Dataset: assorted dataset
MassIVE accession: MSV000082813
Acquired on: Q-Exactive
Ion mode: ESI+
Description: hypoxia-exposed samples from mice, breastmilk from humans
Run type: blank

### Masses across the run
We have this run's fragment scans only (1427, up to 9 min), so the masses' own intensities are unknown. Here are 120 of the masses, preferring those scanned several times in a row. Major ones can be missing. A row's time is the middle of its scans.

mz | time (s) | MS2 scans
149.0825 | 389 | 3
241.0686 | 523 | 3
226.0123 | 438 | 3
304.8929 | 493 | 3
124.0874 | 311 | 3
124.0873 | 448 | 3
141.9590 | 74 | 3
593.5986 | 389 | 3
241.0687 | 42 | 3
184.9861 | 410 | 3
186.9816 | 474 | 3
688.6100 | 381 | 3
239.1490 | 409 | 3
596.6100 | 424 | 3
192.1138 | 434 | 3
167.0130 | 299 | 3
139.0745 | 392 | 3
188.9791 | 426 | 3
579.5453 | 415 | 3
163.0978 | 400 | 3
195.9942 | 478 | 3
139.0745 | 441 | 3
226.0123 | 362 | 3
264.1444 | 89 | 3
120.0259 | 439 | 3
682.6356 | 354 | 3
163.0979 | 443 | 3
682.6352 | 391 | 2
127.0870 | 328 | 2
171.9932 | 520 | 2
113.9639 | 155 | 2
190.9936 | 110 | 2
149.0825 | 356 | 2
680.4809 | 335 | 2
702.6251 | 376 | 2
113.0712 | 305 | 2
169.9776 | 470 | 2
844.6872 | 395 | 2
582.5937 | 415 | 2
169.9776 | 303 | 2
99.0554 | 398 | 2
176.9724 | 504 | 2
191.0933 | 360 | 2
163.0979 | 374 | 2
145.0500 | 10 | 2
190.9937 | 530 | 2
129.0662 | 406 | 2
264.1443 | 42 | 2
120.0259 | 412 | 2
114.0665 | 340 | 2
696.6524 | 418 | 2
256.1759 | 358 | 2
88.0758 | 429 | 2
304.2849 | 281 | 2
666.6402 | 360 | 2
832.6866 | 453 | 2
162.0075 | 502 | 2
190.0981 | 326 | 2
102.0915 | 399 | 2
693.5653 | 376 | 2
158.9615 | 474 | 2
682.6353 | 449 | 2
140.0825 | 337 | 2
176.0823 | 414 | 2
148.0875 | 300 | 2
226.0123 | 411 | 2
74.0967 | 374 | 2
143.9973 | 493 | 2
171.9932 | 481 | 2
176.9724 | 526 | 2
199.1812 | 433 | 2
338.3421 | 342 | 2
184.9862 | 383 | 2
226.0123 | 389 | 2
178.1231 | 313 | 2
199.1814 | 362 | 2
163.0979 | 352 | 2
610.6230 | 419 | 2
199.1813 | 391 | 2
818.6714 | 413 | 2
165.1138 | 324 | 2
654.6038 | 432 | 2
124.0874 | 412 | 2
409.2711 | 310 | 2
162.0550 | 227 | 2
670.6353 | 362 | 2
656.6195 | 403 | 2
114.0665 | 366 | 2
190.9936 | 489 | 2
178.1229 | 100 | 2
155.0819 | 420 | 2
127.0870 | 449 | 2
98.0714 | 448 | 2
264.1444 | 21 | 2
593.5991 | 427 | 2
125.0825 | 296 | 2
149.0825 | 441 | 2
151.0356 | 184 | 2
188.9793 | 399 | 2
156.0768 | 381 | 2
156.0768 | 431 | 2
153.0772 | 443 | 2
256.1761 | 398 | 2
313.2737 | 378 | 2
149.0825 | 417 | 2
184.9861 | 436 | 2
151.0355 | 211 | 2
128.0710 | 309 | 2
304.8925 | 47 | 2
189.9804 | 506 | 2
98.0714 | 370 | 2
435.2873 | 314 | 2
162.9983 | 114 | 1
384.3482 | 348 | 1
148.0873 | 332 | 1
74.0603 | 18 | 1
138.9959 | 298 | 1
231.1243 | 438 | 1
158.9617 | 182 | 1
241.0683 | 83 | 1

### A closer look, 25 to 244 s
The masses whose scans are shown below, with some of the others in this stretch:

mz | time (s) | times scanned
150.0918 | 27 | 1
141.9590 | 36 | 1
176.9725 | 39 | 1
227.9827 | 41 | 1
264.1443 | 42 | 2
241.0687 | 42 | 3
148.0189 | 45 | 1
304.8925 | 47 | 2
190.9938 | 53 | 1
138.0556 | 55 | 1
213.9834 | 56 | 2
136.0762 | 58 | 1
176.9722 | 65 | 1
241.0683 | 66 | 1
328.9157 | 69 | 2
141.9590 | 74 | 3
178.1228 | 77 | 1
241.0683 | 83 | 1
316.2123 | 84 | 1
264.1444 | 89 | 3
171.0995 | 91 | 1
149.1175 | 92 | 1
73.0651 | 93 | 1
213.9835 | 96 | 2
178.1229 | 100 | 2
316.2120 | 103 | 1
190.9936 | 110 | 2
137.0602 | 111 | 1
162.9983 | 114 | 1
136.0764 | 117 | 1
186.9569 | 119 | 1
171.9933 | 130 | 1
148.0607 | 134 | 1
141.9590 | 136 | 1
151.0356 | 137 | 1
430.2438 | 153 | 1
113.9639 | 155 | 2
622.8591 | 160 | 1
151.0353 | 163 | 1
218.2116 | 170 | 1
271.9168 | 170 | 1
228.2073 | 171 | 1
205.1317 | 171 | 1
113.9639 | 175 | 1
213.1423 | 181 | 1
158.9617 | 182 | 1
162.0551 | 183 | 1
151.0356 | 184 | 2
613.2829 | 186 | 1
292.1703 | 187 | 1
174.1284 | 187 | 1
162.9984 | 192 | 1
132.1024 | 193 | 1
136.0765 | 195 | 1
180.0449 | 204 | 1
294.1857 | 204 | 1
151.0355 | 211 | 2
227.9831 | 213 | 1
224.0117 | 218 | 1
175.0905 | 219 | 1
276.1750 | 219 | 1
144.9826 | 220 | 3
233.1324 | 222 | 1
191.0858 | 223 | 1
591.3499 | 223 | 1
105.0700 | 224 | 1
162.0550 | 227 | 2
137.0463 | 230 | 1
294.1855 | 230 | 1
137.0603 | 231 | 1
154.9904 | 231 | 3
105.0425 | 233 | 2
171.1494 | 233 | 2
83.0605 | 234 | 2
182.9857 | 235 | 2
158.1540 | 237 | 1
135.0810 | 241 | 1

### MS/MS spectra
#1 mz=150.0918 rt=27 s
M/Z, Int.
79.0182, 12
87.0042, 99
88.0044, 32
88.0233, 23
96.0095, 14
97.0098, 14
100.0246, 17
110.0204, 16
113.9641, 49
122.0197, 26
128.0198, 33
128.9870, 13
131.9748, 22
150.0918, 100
Fragments with one fitting formula: 79.0182 C5H3O+. No confident formula. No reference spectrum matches.

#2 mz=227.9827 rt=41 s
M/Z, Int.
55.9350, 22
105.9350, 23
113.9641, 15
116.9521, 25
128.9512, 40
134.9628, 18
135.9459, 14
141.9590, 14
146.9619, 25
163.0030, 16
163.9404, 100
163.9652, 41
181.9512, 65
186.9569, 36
Reads as inorganic or metal-containing ion.

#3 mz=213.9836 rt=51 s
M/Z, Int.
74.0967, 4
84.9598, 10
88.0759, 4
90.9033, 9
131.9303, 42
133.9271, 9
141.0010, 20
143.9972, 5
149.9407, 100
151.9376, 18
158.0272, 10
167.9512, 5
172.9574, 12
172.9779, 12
Reads as inorganic or metal-containing ion.

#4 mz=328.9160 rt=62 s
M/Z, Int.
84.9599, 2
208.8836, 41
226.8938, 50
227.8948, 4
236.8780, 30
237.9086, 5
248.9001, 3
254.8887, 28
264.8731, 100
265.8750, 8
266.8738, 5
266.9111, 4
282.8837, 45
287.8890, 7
Reads as inorganic or metal-containing ion.

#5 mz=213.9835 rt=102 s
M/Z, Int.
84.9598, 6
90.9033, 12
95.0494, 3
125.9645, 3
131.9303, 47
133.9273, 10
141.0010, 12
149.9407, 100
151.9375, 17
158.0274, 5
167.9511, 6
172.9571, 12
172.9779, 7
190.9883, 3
Reads as inorganic or metal-containing ion.

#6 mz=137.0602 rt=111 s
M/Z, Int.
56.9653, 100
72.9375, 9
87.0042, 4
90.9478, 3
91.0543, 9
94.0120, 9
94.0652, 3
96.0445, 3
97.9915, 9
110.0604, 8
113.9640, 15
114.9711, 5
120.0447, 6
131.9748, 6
Composition C8H9O2+; not identified further. Possibly formed in the source.

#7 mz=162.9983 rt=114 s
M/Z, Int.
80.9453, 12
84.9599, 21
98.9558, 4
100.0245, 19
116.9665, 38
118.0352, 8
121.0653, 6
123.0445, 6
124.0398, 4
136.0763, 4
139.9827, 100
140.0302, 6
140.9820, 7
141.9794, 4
Reads as inorganic or metal-containing ion. A better scan would help confirm this.

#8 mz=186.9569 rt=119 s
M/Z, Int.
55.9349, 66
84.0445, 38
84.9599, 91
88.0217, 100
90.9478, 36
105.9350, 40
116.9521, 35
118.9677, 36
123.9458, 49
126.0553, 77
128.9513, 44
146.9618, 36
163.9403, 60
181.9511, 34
Reads as inorganic or metal-containing ion.

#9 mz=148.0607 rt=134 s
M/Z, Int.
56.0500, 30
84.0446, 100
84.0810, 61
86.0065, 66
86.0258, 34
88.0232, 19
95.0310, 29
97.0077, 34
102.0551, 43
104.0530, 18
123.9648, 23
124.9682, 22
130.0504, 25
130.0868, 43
Tentatively glutamic acid, NC(CCC(=O)O)C(=O)O (C5H9NO4, [M+H]+).

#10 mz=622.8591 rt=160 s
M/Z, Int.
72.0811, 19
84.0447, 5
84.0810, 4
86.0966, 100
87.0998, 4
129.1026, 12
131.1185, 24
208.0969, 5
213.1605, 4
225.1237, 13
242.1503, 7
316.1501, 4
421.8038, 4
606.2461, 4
Fragments with one fitting formula: 131.1185 C6H15N2O+, 129.1026 C6H13N2O+, 86.0966 C5H12N+, 84.0447 C4H6NO+, 72.0811 C4H10N+. Often a marker: 86.0966 (leucine or isoleucine immonium); isomers are possible. No confident formula. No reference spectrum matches.

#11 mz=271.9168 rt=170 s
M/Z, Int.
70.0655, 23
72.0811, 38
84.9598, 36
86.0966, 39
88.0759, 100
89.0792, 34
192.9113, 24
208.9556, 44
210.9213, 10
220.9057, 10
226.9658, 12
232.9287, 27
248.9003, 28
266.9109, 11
Fragments with one fitting formula: 70.0655 C4H8N+. Often a marker: 70.0655 (proline immonium); isomers are possible. No confident formula. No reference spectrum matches.

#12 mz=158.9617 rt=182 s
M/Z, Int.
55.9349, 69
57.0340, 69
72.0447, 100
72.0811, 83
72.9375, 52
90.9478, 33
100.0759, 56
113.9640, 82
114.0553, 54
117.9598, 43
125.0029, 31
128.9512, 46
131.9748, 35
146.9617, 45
Precursor loses CH2O to 128.9512. No confident formula. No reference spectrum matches.

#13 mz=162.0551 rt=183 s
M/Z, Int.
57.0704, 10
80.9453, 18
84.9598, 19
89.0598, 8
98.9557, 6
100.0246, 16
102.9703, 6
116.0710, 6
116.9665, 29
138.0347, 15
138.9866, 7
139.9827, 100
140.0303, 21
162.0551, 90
Best ion formula, uncertain: C9H8NO2+. Some main peaks are unassigned, so the spectrum may be mixed.

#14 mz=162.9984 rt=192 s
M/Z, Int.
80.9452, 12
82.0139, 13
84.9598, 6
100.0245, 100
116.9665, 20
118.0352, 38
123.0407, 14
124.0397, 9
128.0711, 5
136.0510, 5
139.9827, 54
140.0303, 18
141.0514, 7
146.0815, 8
No confident formula. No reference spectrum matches.

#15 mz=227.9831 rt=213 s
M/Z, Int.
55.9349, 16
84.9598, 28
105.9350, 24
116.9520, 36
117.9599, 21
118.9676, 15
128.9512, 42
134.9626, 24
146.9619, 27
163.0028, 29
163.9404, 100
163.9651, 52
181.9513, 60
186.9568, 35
Reads as inorganic or metal-containing ion.

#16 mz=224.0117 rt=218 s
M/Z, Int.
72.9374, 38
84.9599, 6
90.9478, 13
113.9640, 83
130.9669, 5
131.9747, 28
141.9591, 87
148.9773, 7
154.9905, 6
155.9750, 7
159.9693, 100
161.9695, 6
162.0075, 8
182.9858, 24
Reads as inorganic or metal-containing ion.

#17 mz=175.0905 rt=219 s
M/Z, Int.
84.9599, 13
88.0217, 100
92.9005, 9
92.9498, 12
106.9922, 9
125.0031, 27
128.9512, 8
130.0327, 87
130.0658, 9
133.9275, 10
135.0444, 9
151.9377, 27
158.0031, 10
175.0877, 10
Best ion formula, uncertain: C7H15N2OS+. Possibly formed in the source.
Peak formulas, by exact mass:
- m/z 88.0217 C3H6NS+
- m/z 130.0327 C5H8NOS+

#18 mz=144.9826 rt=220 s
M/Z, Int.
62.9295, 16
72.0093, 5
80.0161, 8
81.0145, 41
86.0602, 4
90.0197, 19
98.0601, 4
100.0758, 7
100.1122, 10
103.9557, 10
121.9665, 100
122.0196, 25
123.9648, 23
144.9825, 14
Reads as inorganic or metal-containing ion. A better scan would help confirm this.

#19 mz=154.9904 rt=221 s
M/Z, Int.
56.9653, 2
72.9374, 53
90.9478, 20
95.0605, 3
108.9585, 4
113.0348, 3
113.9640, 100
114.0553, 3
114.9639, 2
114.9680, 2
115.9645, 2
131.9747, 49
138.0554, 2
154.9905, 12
Reads as inorganic or metal-containing ion.

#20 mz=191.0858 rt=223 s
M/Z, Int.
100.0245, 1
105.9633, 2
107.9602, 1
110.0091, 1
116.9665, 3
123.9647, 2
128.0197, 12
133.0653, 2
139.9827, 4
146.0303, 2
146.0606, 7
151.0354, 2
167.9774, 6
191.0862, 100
Best ion formula, uncertain: C15H11+. Possibly formed in the source.

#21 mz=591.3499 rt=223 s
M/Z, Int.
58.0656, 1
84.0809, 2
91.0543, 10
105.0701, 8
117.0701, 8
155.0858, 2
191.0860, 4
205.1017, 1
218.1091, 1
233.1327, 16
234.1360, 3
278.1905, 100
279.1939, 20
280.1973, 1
Fragments with one fitting formula: 117.0701 C9H9+, 105.0701 C8H9+, 91.0543 C7H7+. Formula candidates: C29H55N2O6S2+ 0.10. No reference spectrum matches.

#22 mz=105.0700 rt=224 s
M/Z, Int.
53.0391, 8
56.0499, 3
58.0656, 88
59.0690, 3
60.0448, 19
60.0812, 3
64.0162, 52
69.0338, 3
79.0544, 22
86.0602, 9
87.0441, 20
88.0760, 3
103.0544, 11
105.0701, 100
Best ion formula, uncertain: C8H9+. Possibly formed in the source.

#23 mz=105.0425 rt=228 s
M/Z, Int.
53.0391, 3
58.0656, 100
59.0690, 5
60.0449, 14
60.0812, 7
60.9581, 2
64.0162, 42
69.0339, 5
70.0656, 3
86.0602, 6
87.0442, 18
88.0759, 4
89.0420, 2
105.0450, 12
Composition C4H6N2Na+; not identified further. Another ion of the same compound would help confirm this. Some main peaks are unassigned, so the spectrum may be mixed.

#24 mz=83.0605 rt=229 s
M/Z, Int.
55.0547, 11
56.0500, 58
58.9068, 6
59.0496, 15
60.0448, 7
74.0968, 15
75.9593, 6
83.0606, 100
Tentatively Fomepizole, Cc1cn[nH]c1 (C4H6N2, [M+H]+).

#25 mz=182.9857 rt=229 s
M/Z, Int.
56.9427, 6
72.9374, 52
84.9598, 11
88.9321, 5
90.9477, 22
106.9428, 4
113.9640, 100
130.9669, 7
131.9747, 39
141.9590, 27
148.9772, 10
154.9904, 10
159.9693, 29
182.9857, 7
Reads as inorganic or metal-containing ion.

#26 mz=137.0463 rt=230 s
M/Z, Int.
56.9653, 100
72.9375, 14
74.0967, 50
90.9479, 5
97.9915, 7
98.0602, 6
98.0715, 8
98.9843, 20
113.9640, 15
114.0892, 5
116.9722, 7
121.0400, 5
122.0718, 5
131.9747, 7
Best ion formula, uncertain: C5H5N4O+. A better scan would help confirm this. Some main peaks are unassigned, so the spectrum may be mixed.

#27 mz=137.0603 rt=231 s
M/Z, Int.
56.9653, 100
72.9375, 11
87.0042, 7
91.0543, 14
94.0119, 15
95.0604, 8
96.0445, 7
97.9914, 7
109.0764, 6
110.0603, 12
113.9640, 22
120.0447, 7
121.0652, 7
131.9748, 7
Composition C8H9O2+; not identified further. Possibly formed in the source.

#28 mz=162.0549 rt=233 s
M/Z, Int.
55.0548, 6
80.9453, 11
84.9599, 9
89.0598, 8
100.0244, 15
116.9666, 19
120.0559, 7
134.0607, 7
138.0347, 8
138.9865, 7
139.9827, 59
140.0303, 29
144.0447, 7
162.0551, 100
Ion C9H8NO2+, likely [M+H]+ of C9H7NO2; structure open.

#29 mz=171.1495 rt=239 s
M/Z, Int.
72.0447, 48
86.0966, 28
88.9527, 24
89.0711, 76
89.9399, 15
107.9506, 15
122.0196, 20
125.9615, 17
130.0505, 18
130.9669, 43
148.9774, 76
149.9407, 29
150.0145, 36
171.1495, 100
Composition C9H19N2O+; not identified further. Some main peaks are unassigned, so the spectrum may be mixed.

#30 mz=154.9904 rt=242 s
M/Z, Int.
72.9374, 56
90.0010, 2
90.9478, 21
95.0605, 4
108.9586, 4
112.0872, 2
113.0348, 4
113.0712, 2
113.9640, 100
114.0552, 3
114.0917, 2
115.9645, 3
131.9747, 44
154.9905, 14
Reads as inorganic or metal-containing ion.

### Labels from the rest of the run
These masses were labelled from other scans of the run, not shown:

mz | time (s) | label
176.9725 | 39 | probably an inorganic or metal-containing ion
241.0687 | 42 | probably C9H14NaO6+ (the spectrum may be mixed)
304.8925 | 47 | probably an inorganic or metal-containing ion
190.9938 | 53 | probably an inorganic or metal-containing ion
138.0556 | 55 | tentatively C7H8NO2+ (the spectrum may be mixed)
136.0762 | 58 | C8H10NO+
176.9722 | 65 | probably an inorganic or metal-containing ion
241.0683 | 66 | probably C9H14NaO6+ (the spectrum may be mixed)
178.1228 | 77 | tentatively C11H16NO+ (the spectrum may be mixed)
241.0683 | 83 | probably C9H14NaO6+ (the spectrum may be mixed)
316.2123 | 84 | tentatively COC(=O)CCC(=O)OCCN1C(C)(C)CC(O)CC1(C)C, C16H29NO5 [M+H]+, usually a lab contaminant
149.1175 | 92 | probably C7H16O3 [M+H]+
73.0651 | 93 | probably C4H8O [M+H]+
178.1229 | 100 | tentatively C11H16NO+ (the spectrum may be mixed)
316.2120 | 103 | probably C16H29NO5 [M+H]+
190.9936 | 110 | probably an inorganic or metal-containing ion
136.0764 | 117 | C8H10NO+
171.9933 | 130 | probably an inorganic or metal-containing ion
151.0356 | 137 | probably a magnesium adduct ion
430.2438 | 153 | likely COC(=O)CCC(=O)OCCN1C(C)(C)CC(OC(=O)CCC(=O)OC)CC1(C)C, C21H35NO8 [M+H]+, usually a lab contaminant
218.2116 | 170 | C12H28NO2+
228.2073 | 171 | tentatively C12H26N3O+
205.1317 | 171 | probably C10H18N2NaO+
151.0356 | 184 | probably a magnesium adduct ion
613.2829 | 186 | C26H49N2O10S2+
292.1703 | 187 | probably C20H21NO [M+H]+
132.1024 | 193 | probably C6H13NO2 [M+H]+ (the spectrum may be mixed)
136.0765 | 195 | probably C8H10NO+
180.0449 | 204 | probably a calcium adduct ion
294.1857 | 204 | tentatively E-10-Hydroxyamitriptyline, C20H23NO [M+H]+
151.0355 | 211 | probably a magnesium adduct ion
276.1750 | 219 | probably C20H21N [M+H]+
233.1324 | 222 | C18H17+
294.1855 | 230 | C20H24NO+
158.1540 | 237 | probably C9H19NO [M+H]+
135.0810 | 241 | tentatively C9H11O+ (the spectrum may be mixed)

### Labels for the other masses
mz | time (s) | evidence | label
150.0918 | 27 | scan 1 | unknown
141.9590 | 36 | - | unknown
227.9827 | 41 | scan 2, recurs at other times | probably an inorganic or metal-containing ion (perhaps background, or a peak's tail)
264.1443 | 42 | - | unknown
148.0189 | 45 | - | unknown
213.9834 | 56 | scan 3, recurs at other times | probably an inorganic or metal-containing ion (perhaps background, or a peak's tail)
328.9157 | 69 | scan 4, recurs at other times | probably an inorganic or metal-containing ion (perhaps background, or a peak's tail)
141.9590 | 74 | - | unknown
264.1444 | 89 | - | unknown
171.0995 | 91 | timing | probably [M+Na]+ of the molecule that gives 149.1175 (C7H16O3)
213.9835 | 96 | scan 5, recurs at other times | probably an inorganic or metal-containing ion (perhaps background, or a peak's tail)
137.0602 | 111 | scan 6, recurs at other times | probably C8H9O2+ (perhaps background, or a peak's tail)
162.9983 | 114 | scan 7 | probably an inorganic or metal-containing ion
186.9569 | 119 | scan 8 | probably an inorganic or metal-containing ion
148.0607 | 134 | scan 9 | tentatively glutamic acid, C5H9NO4 [M+H]+
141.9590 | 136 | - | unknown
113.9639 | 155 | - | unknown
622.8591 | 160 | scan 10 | unknown
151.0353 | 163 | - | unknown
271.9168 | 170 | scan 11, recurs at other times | unknown (perhaps background, or a peak's tail)
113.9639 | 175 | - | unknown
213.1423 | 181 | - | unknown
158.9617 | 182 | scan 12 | unknown
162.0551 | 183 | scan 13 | tentatively C9H8NO2+ (the spectrum may be mixed)
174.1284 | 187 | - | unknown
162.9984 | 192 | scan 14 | unknown
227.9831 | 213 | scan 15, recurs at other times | probably an inorganic or metal-containing ion (perhaps background, or a peak's tail)
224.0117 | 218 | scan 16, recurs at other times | probably an inorganic or metal-containing ion (perhaps background, or a peak's tail)
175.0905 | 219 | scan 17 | tentatively C7H15N2OS+
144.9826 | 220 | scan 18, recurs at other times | probably an inorganic or metal-containing ion (perhaps background, or a peak's tail)
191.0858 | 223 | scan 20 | tentatively C15H11+
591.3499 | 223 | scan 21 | unknown
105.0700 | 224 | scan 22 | tentatively C8H9+
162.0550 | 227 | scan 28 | probably C9H7NO2 [M+H]+
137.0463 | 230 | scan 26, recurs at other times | tentatively C5H5N4O+ (the spectrum may be mixed) (perhaps background, or a peak's tail)
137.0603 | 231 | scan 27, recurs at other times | probably C8H9O2+ (perhaps background, or a peak's tail)
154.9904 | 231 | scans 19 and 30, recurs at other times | probably an inorganic or metal-containing ion (perhaps background, or a peak's tail)
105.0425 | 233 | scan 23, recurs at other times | probably C4H6N2Na+ (the spectrum may be mixed) (perhaps background, or a peak's tail)
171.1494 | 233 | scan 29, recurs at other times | probably C9H19N2O+ (the spectrum may be mixed) (perhaps background, or a peak's tail)
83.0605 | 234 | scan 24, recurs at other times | tentatively Fomepizole, C4H6N2 [M+H]+ (perhaps background, or a peak's tail)
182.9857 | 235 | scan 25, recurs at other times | probably an inorganic or metal-containing ion (perhaps background, or a peak's tail)

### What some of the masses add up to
- At 92 s, 2 masses probably come from one molecule, C7H16O3: 149.1175 [M+H]+ and 171.0995 [M+Na]+.